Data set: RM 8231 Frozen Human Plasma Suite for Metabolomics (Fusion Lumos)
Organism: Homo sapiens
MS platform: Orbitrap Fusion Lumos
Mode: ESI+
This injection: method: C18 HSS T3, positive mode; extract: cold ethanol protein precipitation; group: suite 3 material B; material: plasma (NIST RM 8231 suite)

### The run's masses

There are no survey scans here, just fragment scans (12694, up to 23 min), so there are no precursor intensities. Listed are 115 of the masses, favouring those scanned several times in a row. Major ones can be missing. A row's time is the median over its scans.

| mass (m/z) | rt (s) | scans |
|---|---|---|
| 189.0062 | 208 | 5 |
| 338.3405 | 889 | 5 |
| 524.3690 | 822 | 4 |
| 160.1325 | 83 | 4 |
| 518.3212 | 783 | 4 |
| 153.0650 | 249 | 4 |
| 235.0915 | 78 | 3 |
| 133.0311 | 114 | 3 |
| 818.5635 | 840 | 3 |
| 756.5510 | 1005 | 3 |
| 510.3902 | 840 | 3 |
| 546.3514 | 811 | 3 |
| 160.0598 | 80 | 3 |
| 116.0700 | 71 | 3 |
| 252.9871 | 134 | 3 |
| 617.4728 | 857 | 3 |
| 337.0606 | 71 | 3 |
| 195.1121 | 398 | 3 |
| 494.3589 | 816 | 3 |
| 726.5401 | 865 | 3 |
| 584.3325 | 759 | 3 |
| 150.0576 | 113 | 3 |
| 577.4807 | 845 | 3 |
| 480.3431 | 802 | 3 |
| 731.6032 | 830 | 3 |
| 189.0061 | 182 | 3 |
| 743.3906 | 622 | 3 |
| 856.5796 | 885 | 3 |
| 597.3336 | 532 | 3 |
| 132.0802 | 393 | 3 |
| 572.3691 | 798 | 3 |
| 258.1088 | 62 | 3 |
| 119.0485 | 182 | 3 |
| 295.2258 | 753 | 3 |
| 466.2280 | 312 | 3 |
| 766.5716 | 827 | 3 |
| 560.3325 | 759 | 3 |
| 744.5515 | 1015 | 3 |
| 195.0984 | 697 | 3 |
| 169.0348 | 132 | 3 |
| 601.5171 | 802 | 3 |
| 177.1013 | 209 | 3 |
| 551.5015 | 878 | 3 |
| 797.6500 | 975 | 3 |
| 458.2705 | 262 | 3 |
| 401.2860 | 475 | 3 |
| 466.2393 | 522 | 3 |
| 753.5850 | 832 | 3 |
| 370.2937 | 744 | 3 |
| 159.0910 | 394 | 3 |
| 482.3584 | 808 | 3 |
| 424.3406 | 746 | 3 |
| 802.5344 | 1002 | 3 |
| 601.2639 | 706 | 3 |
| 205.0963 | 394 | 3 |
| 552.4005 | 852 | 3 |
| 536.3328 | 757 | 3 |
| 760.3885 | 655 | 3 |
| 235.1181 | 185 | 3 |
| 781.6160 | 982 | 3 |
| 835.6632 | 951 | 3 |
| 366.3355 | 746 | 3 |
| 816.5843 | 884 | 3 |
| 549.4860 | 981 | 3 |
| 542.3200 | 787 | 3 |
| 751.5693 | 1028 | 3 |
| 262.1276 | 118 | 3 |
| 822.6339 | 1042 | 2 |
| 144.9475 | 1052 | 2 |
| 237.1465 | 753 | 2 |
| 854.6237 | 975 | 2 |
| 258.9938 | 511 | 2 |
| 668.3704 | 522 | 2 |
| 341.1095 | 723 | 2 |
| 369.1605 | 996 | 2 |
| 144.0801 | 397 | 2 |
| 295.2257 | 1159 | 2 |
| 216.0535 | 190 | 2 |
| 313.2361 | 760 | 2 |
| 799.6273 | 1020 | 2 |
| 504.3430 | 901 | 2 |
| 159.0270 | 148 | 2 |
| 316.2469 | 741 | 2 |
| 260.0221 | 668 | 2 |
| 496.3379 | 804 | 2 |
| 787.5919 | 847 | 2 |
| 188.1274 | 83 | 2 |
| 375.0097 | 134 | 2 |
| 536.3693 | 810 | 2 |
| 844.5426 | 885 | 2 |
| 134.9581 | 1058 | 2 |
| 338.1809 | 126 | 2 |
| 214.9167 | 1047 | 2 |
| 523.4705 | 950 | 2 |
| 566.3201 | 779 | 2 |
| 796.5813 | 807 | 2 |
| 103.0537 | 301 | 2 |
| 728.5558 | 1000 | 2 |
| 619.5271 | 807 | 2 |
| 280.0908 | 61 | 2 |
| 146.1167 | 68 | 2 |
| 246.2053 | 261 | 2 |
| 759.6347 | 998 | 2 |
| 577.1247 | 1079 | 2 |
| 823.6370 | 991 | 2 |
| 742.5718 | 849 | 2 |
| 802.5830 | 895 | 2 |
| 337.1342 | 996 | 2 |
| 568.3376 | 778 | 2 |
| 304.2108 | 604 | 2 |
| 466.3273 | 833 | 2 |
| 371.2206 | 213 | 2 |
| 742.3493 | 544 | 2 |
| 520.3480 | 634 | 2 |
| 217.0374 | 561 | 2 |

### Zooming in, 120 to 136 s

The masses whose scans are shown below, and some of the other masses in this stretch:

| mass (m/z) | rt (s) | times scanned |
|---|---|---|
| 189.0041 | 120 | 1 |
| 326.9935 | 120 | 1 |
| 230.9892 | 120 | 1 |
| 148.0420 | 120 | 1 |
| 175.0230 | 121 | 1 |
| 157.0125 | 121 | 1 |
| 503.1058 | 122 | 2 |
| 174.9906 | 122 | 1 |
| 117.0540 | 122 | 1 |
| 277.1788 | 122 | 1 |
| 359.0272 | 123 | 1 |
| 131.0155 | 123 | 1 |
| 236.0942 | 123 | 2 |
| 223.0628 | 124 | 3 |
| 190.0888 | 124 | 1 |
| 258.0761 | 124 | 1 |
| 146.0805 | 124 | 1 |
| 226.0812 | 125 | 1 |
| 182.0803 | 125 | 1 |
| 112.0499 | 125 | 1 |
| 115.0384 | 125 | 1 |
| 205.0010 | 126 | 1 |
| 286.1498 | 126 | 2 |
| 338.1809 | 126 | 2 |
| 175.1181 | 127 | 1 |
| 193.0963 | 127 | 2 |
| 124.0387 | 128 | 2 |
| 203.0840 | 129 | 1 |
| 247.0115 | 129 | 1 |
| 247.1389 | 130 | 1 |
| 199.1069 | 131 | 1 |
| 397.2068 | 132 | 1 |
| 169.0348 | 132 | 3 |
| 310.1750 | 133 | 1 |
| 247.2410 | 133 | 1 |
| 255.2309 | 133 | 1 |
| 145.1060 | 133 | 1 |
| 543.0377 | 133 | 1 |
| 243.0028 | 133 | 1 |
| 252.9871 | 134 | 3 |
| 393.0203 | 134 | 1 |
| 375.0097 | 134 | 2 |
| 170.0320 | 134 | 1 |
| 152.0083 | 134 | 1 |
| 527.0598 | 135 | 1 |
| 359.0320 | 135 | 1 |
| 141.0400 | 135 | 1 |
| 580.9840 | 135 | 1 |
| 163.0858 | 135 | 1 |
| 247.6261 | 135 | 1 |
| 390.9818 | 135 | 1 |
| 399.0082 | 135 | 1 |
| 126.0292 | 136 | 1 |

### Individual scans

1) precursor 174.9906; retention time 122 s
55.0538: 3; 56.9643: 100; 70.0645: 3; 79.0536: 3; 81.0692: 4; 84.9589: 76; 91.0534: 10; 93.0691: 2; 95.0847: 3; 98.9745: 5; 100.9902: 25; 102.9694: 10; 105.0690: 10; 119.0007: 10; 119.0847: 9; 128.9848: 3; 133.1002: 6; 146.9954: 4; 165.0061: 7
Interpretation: Probably not a sample metabolite as such: calcium adduct ion, CaC4H7O5+. This scan alone may not settle the call. Confidence 0.91.

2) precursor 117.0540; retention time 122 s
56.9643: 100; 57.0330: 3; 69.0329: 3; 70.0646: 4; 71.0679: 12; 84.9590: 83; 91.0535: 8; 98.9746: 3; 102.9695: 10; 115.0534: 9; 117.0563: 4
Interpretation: Best ion formula, uncertain: C5H9O3+. This spectrum alone may not be enough to confirm it. Much of the strong signal is not assigned to this ion.

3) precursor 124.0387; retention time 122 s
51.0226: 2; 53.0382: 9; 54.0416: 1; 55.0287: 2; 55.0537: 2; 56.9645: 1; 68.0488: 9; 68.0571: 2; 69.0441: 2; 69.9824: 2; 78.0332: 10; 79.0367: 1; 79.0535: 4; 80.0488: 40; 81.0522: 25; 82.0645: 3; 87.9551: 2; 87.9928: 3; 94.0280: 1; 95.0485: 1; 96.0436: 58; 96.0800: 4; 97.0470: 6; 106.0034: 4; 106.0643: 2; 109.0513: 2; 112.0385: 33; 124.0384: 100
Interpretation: C6H6NO2+; most likely C6H5NO2 as [M+H]+. No structure assigned. Confidence 0.81.
Annotated peaks:
  53.0382 C4H5+ (C2HNO2 lost)
  68.0488 C4H6N+ (C2O2 lost)
  78.0332 C5H4N+ (CH2O2 lost)
  80.0488 C5H6N+ (CO2 lost)
  96.0436 C5H6NO+ (CO lost)
  124.0384 precursor

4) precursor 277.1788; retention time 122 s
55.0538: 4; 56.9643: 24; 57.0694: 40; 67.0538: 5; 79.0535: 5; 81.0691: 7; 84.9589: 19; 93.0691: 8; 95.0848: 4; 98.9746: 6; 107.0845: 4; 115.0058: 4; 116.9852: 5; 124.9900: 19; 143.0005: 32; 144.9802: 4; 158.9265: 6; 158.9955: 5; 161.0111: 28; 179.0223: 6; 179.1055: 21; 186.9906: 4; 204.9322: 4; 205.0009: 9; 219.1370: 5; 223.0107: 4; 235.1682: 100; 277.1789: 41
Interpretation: The ion is C17H25O3+. Confidence 0.96.
Annotated peaks:
  55.0538 C4H7+
  57.0694 C4H9+
  67.0538 C5H7+
  79.0535 C6H7+
  81.0691 C6H9+
  93.0691 C7H9+
  95.0848 C7H11+
  107.0845 C8H11+
  179.1055 C11H15O2+ (C6H10O lost)
  219.1370 C14H19O2+ (C3H6O lost)
  235.1682 C15H23O2+ (C2H2O lost)
  277.1789 precursor

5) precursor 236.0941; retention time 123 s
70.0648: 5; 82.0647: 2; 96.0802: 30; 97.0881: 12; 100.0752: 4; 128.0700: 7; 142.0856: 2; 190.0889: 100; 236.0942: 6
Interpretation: [M+H]+ of C9H17NO4S, probably 1-(2-ethylsulfonylethyl)pyrrolidine-2-carboxylic acid, CCS(=O)(=O)CCN1CCCC1C(=O)O. Confidence 0.73.
Chance of each structure for C9H17NO4S [M+H]+:
  1-(2-ethylsulfonylethyl)pyrrolidine-2-carboxylic acid, CCS(=O)(=O)CCN1CCCC1C(=O)O (73%)
  other (27%)
Annotated peaks:
  70.0648 C4H8N+ pyrrolinium (proline/pyrrolidine immonium)
  96.0802 C6H10N+
  100.0752 C5H10NO+
  128.0700 C6H10NO2+ (piece *CN1CCCC1C(=O)O)
  190.0889 C8H16NO2S+ (CH2O2 lost)
  236.0942 precursor

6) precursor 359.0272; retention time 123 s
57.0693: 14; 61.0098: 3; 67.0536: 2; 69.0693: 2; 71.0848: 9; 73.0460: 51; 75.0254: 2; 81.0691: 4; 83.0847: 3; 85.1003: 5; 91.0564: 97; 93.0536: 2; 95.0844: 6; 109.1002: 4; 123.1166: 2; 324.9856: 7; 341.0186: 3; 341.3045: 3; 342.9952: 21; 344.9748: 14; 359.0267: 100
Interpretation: Fragments with one fitting formula: 95.0844 C7H11+, 85.1003 C6H13+, 71.0848 C5H11+, 57.0693 C4H9+. No confident formula. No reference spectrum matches.

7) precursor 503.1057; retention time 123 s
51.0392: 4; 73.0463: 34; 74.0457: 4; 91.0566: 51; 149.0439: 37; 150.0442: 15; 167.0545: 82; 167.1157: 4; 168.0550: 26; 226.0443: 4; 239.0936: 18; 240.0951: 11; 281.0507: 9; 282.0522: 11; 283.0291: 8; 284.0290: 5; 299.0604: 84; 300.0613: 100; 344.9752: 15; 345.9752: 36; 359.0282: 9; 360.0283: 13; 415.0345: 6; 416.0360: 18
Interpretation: Likely siloxane background ion. Confidence 0.95.

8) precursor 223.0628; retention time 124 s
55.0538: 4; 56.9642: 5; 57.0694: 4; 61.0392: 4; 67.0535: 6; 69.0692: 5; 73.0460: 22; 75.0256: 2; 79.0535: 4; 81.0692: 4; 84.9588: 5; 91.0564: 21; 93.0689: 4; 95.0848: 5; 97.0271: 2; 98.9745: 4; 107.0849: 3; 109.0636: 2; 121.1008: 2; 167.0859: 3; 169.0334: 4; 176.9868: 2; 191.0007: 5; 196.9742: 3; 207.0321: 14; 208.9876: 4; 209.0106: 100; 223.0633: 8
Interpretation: Fragments with one fitting formula: 95.0848 C7H11+, 67.0535 C5H7+. No confident formula. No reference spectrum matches.

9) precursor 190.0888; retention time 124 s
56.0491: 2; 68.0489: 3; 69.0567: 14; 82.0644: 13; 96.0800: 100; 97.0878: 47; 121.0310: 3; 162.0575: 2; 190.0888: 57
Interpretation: The ion is C8H16NO2S+. Possibly formed in the source. Confidence 0.99.
Annotated peaks:
  82.0644 C5H8N+
  96.0800 C6H10N+ (C2H6O2S lost)
  190.0888 precursor

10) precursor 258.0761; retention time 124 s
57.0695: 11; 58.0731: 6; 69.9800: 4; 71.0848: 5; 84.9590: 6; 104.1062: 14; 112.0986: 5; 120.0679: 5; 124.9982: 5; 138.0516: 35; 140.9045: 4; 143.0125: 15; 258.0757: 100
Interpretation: Elutes with scan 5, and the two masses fit one molecule, C9H17NO4S, as [M+H]+ there and [M+Na]+ here. The ion is then C9H17NNaO4S+.
Annotated peaks:
  57.0695 C4H9+
  71.0848 C5H11+
  104.1062 C5H14NO+
  138.0516 C5H9NNaO2+
  143.0125 C4H8NaO2S+
  258.0757 precursor

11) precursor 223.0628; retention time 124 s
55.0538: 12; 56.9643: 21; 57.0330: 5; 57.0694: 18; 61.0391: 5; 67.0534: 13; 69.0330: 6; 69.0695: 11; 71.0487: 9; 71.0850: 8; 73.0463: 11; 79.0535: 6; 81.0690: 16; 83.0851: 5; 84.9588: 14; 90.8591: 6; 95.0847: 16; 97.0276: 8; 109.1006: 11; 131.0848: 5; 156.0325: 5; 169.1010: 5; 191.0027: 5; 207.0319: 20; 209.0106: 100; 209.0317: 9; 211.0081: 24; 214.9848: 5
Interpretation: Fragments with one fitting formula: 95.0847 C7H11+, 81.0690 C6H9+, 79.0535 C6H7+, 71.0850 C5H11+, 71.0487 C4H7O+, 69.0695 C5H9+, 69.0330 C4H5O+, 67.0534 C5H7+, 57.0694 C4H9+, 57.0330 C3H5O+, 55.0538 C4H7+. No confident formula. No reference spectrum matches.

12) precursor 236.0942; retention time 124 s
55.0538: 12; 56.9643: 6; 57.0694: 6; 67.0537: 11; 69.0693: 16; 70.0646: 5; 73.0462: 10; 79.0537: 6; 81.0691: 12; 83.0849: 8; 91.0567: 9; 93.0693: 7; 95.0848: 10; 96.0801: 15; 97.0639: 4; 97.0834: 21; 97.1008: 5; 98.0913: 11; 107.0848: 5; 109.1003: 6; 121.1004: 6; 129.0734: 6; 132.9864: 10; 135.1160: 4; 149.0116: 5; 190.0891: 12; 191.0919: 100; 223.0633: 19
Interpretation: The ion is C9H18NO4S+. This scan alone may not settle the call. Much of the strong signal is not assigned to this ion.

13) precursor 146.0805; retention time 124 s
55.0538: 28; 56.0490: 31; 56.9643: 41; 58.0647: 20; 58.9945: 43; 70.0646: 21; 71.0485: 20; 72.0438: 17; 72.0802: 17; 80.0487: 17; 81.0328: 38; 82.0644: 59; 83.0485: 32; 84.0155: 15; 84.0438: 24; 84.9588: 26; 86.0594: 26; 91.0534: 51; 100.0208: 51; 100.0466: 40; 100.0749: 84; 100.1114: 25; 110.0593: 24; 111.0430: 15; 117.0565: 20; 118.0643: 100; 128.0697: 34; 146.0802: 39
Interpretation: The ion is C6H12NO3+. This scan alone may not settle the call. Confidence 0.97.
Annotated peaks:
  55.0538 C4H7+ (C2H5NO3 lost)
  56.0490 C3H6N+ (C3H6O3 lost)
  58.0647 C3H8N+ (C3H4O3 lost)
  70.0646 C4H8N+ (C2H4O3 lost)
  71.0485 C4H7O+ (C2H5NO2 lost)
  72.0438 C3H6NO+ (C3H6O2 lost)
  72.0802 C4H10N+ (C2H2O3 lost)
  80.0487 C5H6N+
  81.0328 C5H5O+
  82.0644 C5H8N+ (CH2O2 + H2O lost)
  83.0485 C5H7O+ (CH5NO2 lost)
  84.0438 C4H6NO+ (C2H6O2 lost)
  86.0594 C4H8NO+ (C2H4O2 lost)
  100.0749 C5H10NO+ (CH2O2 lost)
  110.0593 C6H8NO+ (2 H2O lost)
  111.0430 C6H7O2+ (H2O + NH3 lost)
  128.0697 C6H10NO2+ (H2O lost)
  146.0802 precursor

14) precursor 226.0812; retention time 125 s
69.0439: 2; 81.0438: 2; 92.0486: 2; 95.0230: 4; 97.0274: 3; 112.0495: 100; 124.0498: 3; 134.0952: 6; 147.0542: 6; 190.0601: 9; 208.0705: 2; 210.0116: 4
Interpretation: Tentatively Ancitabine, N=c1ccn2c(n1)OC1C(O)C(CO)OC12 (C9H11N3O4, [M+H]+). Confidence 0.59.
Chance of each structure for C9H11N3O4 [M+H]+:
  Ancitabine, N=c1ccn2c(n1)OC1C(O)C(CO)OC12 (59%)
  3'-deoxy-3',4'-didehydro-cytidine, Nc1ccn(C2OC(CO)=CC2O)c(=O)n1 (8%)
  N=c1ccn2c(n1)OCC1C(O)C(O)OC12 (8%)
  N=c1ccn2c(n1)OC1C(CO)C(O)OC12 (7%)
  other (18%)
Annotated peaks:
  95.0230 C4H3N2O+
  112.0495 C4H6N3O+
  147.0542 C8H7N2O+ (CH5NO3 lost)
  190.0601 C9H8N3O2+ (2 H2O lost)

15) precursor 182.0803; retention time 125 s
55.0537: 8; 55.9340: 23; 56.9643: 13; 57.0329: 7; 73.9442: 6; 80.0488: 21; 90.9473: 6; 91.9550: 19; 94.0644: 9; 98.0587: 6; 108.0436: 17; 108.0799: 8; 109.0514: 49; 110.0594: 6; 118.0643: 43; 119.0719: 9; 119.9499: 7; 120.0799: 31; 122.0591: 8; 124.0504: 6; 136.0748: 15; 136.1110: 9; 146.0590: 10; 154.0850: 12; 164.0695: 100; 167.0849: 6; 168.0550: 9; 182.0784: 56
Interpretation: C9H12NO3+; most likely C9H11NO3 as [M+H]+. No structure assigned. Confidence 0.93.
Chance of each structure for C9H11NO3 [M+H]+:
  O=C(O)CCC(O)c1cccnc1 (33%)
  3-hydroxy-2-methyl-3-pyridin-3-ylpropanoic acid, CC(C(=O)O)C(O)c1cccnc1 (in silico) (6%)
  other (61%)
Annotated peaks:
  55.0537 C4H7+
  57.0329 C3H5O+
  80.0488 C5H6N+
  94.0644 C6H8N+ (C3H4O3 lost)
  98.0587 C5H8NO+ (C4H4O2 lost)
  108.0436 C6H6NO+ (C3H6O2 lost)
  108.0799 C7H10N+ (C2H2O3 lost)
  109.0514 C6H7NO+•
  110.0594 C6H8NO+ (C3H4O2 lost)
  118.0643 C8H8N+ (CH2O2 + H2O lost)
  120.0799 C8H10N+ (CH2O3 lost)
  122.0591 C7H8NO+ (C2H4O2 lost)
  136.0748 C8H10NO+ (CH2O2 lost)
  146.0590 C9H8NO+ (2 H2O lost)
  154.0850 C8H12NO2+ (CO lost)
  164.0695 C9H10NO2+ (H2O lost)
  182.0784 precursor

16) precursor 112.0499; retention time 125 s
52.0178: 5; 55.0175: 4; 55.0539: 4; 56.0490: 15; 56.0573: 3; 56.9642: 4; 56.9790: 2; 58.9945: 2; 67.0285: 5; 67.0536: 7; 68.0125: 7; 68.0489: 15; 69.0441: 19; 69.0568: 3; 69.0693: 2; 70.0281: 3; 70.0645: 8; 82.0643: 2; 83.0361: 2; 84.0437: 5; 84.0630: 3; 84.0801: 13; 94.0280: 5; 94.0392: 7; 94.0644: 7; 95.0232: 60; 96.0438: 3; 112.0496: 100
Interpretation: The ion is C4H6N3O+. Confidence 1.00. Class: Diazines. Possibly formed in the source.
Annotated peaks:
  52.0178 C3H2N+ (CH4N2O lost)
  55.0175 C3H3O+ (CH3N3 lost)
  56.0490 C3H6N+ (CN2O lost)
  67.0285 C3H3N2+ (CH3NO lost)
  68.0125 C3H2NO+ (CH4N2 lost)
  69.0441 C3H5N2+ (HNCO lost)
  70.0281 C3H4NO+ (CH2N2 lost)
  94.0392 C4H4N3+ (H2O lost)
  95.0232 C4H3N2O+ (NH3 lost)
  112.0496 precursor

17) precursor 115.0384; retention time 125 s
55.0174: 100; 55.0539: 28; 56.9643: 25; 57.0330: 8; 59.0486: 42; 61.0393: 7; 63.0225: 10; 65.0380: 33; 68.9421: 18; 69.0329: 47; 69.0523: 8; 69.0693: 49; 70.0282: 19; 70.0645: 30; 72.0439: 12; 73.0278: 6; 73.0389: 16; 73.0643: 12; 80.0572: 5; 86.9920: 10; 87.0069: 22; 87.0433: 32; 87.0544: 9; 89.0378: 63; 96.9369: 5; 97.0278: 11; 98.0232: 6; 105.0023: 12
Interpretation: Neutral losses: CO to 87.0433, C2H4 to 87.0069, CH2O2 to 69.0329, C2H4O2 to 55.0174. Fragments with one fitting formula: 97.0278 C5H5O2+, 87.0433 C4H7O2+, 87.0069 C3H3O3+, 73.0389 C2H5N2O+, 73.0278 C3H5O2+, 70.0282 C3H4NO+, 69.0329 C4H5O+, 65.0380 C5H5+, 63.0225 C5H3+, 59.0486 C3H7O+, 57.0330 C3H5O+, 55.0539 C4H7+, 55.0174 C3H3O+. No confident formula. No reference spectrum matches.

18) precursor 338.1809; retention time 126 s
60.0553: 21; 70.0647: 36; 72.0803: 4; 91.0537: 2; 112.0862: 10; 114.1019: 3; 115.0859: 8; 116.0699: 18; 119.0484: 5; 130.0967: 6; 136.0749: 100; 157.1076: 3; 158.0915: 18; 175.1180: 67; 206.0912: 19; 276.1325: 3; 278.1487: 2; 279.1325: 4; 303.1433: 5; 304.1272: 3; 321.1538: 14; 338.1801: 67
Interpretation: [M+H]+ of C15H23N5O4; probably Kyotorphin, N=C(N)NCCCC(NC(=O)C(N)Cc1ccc(O)cc1)C(=O)O or a near isomer. Confidence 0.82.
Annotated peaks:
  70.0647 C4H8N+
  112.0862 C5H10N3+
  115.0859 C5H11N2O+
  116.0699 C5H10NO2+
  119.0484 C8H7O+
  130.0967 C5H12N3O+
  136.0749 C8H10NO+
  158.0915 C6H12N3O2+
  175.1180 C6H15N4O2+
  206.0912 C10H12N3O2+
  303.1433 C15H19N4O3+ (H2O + NH3 lost)
  321.1538 C15H21N4O4+ (NH3 lost)
  338.1801 precursor

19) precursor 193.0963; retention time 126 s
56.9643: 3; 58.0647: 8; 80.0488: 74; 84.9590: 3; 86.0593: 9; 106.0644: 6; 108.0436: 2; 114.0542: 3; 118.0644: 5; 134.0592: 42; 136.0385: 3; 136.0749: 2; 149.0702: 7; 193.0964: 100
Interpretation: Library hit: 3-Hydroxycotinine; C10H12N2O2; [M+H]+; n1cccc(C2CC(O)C(=O)N2C)c1. Belongs to Pyridines and derivatives.
Annotated peaks:
  58.0647 C3H8N+
  80.0488 C5H6N+ (piece *c1cccnc1)
  86.0593 C4H8NO+
  106.0644 C7H8N+ (C3H5NO2 lost)
  108.0436 C6H6NO+ (C4H7NO lost)
  114.0542 C5H8NO2+ (piece *C1CC(O)C(=O)N1C)
  118.0644 C8H8N+ (C2H5NO2 lost)
  134.0592 C8H8NO+ (C2H5NO lost)
  136.0385 C7H6NO2+ (C3H7N lost)
  136.0749 C8H10NO+ (C2H3NO lost)
  149.0702 C8H9N2O+ (C2H4O lost)
  193.0964 precursor

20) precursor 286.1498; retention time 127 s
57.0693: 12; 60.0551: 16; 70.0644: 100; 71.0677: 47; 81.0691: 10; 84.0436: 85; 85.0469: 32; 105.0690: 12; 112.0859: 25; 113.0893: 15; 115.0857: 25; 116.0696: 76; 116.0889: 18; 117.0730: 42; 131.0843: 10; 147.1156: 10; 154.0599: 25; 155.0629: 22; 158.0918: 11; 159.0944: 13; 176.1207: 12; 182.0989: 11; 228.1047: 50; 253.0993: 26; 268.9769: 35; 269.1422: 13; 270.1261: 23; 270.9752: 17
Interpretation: Best ion formula, uncertain: C11H20N5O4+. Confidence 0.70. Class: Carboxylic acids and derivatives.
Annotated peaks:
  57.0693 C4H9+
  70.0644 C4H8N+
  81.0691 C6H9+
  84.0436 C4H6NO+
  105.0690 C8H9+
  112.0859 C5H10N3+
  115.0857 C5H11N2O+
  116.0696 C5H10NO2+
  154.0599 C6H8N3O2+
  158.0918 C6H12N3O2+

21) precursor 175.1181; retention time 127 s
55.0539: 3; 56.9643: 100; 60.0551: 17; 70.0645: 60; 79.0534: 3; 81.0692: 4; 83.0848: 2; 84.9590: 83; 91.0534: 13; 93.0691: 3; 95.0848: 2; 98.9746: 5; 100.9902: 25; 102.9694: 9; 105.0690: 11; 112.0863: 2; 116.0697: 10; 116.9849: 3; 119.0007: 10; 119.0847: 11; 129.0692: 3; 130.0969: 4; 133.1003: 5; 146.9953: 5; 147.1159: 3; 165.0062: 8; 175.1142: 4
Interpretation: Tentatively Arginine, NC(N)=NCCCC(N)C(=O)O (C6H14N4O2, [M+H]+). Much of the strong signal is not assigned to this ion.

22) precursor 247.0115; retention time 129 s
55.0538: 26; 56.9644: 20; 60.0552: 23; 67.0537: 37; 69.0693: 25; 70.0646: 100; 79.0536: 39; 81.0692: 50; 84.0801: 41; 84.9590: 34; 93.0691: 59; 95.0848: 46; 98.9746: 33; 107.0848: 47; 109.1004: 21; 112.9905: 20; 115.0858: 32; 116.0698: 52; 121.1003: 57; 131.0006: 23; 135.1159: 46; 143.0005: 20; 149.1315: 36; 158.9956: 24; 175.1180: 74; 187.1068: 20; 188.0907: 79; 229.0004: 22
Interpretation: Neutral losses: H2O to 229.0004, C6H10O5 to 84.9590. Fragments with one fitting formula: 67.0537 C5H7+, 55.0538 C4H7+. No confident formula. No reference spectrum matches.

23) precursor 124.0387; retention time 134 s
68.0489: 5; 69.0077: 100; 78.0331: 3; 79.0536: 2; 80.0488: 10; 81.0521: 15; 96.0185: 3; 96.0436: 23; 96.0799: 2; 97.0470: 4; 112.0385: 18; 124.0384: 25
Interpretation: C6H6NO2+; most likely C6H5NO2 as [M+H]+. No structure assigned. Much of the strong signal is not assigned to this ion.

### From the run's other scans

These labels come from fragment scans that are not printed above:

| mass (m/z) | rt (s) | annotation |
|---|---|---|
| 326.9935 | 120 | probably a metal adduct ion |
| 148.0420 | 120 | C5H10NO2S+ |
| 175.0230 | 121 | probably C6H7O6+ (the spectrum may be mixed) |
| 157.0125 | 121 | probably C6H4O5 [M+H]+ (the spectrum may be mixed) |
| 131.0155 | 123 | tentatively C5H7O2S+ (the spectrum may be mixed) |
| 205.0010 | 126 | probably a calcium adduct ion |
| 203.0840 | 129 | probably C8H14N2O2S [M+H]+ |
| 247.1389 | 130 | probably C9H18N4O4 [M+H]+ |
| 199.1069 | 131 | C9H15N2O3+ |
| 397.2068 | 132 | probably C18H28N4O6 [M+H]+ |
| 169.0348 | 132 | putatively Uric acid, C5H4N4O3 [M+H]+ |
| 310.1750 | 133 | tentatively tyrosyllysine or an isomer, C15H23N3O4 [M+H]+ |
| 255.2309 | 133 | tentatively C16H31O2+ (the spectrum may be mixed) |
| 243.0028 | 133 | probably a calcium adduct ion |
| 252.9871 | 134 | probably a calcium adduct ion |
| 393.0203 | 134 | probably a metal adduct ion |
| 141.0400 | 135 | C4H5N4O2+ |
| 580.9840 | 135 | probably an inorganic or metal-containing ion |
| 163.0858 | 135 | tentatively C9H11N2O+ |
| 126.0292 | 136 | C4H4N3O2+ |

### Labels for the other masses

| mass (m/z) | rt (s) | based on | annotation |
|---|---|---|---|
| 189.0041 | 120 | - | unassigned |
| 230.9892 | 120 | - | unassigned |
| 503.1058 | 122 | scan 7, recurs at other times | probably a siloxane background ion (perhaps background, or a peak's tail) |
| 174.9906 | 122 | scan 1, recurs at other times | probably a calcium adduct ion (perhaps background, or a peak's tail) |
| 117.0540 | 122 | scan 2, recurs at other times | tentatively C5H9O3+ (the spectrum may be mixed) (perhaps background, or a peak's tail) |
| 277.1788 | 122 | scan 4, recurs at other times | C17H25O3+ (perhaps background, or a peak's tail) |
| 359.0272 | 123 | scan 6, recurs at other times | unassigned (perhaps background, or a peak's tail) |
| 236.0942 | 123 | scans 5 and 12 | likely 1-(2-ethylsulfonylethyl)pyrrolidine-2-carboxylic acid, C9H17NO4S [M+H]+ |
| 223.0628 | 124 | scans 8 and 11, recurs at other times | unassigned (perhaps background, or a peak's tail) |
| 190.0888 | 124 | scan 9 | C8H16NO2S+ |
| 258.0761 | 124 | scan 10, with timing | probably [M+Na]+ of the molecule that gives 236.0942 (C9H17NO4S) |
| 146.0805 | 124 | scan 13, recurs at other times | probably C6H12NO3+ (perhaps background, or a peak's tail) |
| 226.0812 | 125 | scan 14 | tentatively Ancitabine, C9H11N3O4 [M+H]+ |
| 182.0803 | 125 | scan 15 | probably C9H11NO3 [M+H]+ |
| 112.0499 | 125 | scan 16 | C4H6N3O+ |
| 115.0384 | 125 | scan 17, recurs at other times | unassigned (perhaps background, or a peak's tail) |
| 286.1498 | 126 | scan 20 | tentatively C11H20N5O4+ |
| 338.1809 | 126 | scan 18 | likely Kyotorphin or an isomer, C15H23N5O4 [M+H]+ |
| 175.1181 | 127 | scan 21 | tentatively Arginine, C6H14N4O2 [M+H]+ (the spectrum may be mixed) |
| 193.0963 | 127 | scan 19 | putatively 3-Hydroxycotinine, C10H12N2O2 [M+H]+ |
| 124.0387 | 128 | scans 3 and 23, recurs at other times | probably C6H5NO2 [M+H]+ (perhaps background, or a peak's tail) |
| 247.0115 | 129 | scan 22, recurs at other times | unassigned (perhaps background, or a peak's tail) |
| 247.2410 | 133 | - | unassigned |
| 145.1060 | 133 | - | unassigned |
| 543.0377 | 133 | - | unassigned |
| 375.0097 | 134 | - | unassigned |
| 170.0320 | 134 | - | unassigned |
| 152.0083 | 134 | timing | probably [M+H-NH3]+ of the molecule that gives 169.0348 (putatively Uric acid) |
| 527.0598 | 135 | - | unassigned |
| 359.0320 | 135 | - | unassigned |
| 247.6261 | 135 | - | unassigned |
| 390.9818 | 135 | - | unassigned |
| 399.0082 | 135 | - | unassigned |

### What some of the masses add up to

- At 123 s, 2 masses probably come from one molecule, likely 1-(2-ethylsulfonylethyl)pyrrolidine-2-carboxylic acid (C9H17NO4S): 236.0942 [M+H]+ and 258.0761 [M+Na]+.
- At 132 s, 2 masses probably come from one molecule, putatively Uric acid (C5H4N4O3): 169.0348 [M+H]+ and 152.0083 [M+H-NH3]+.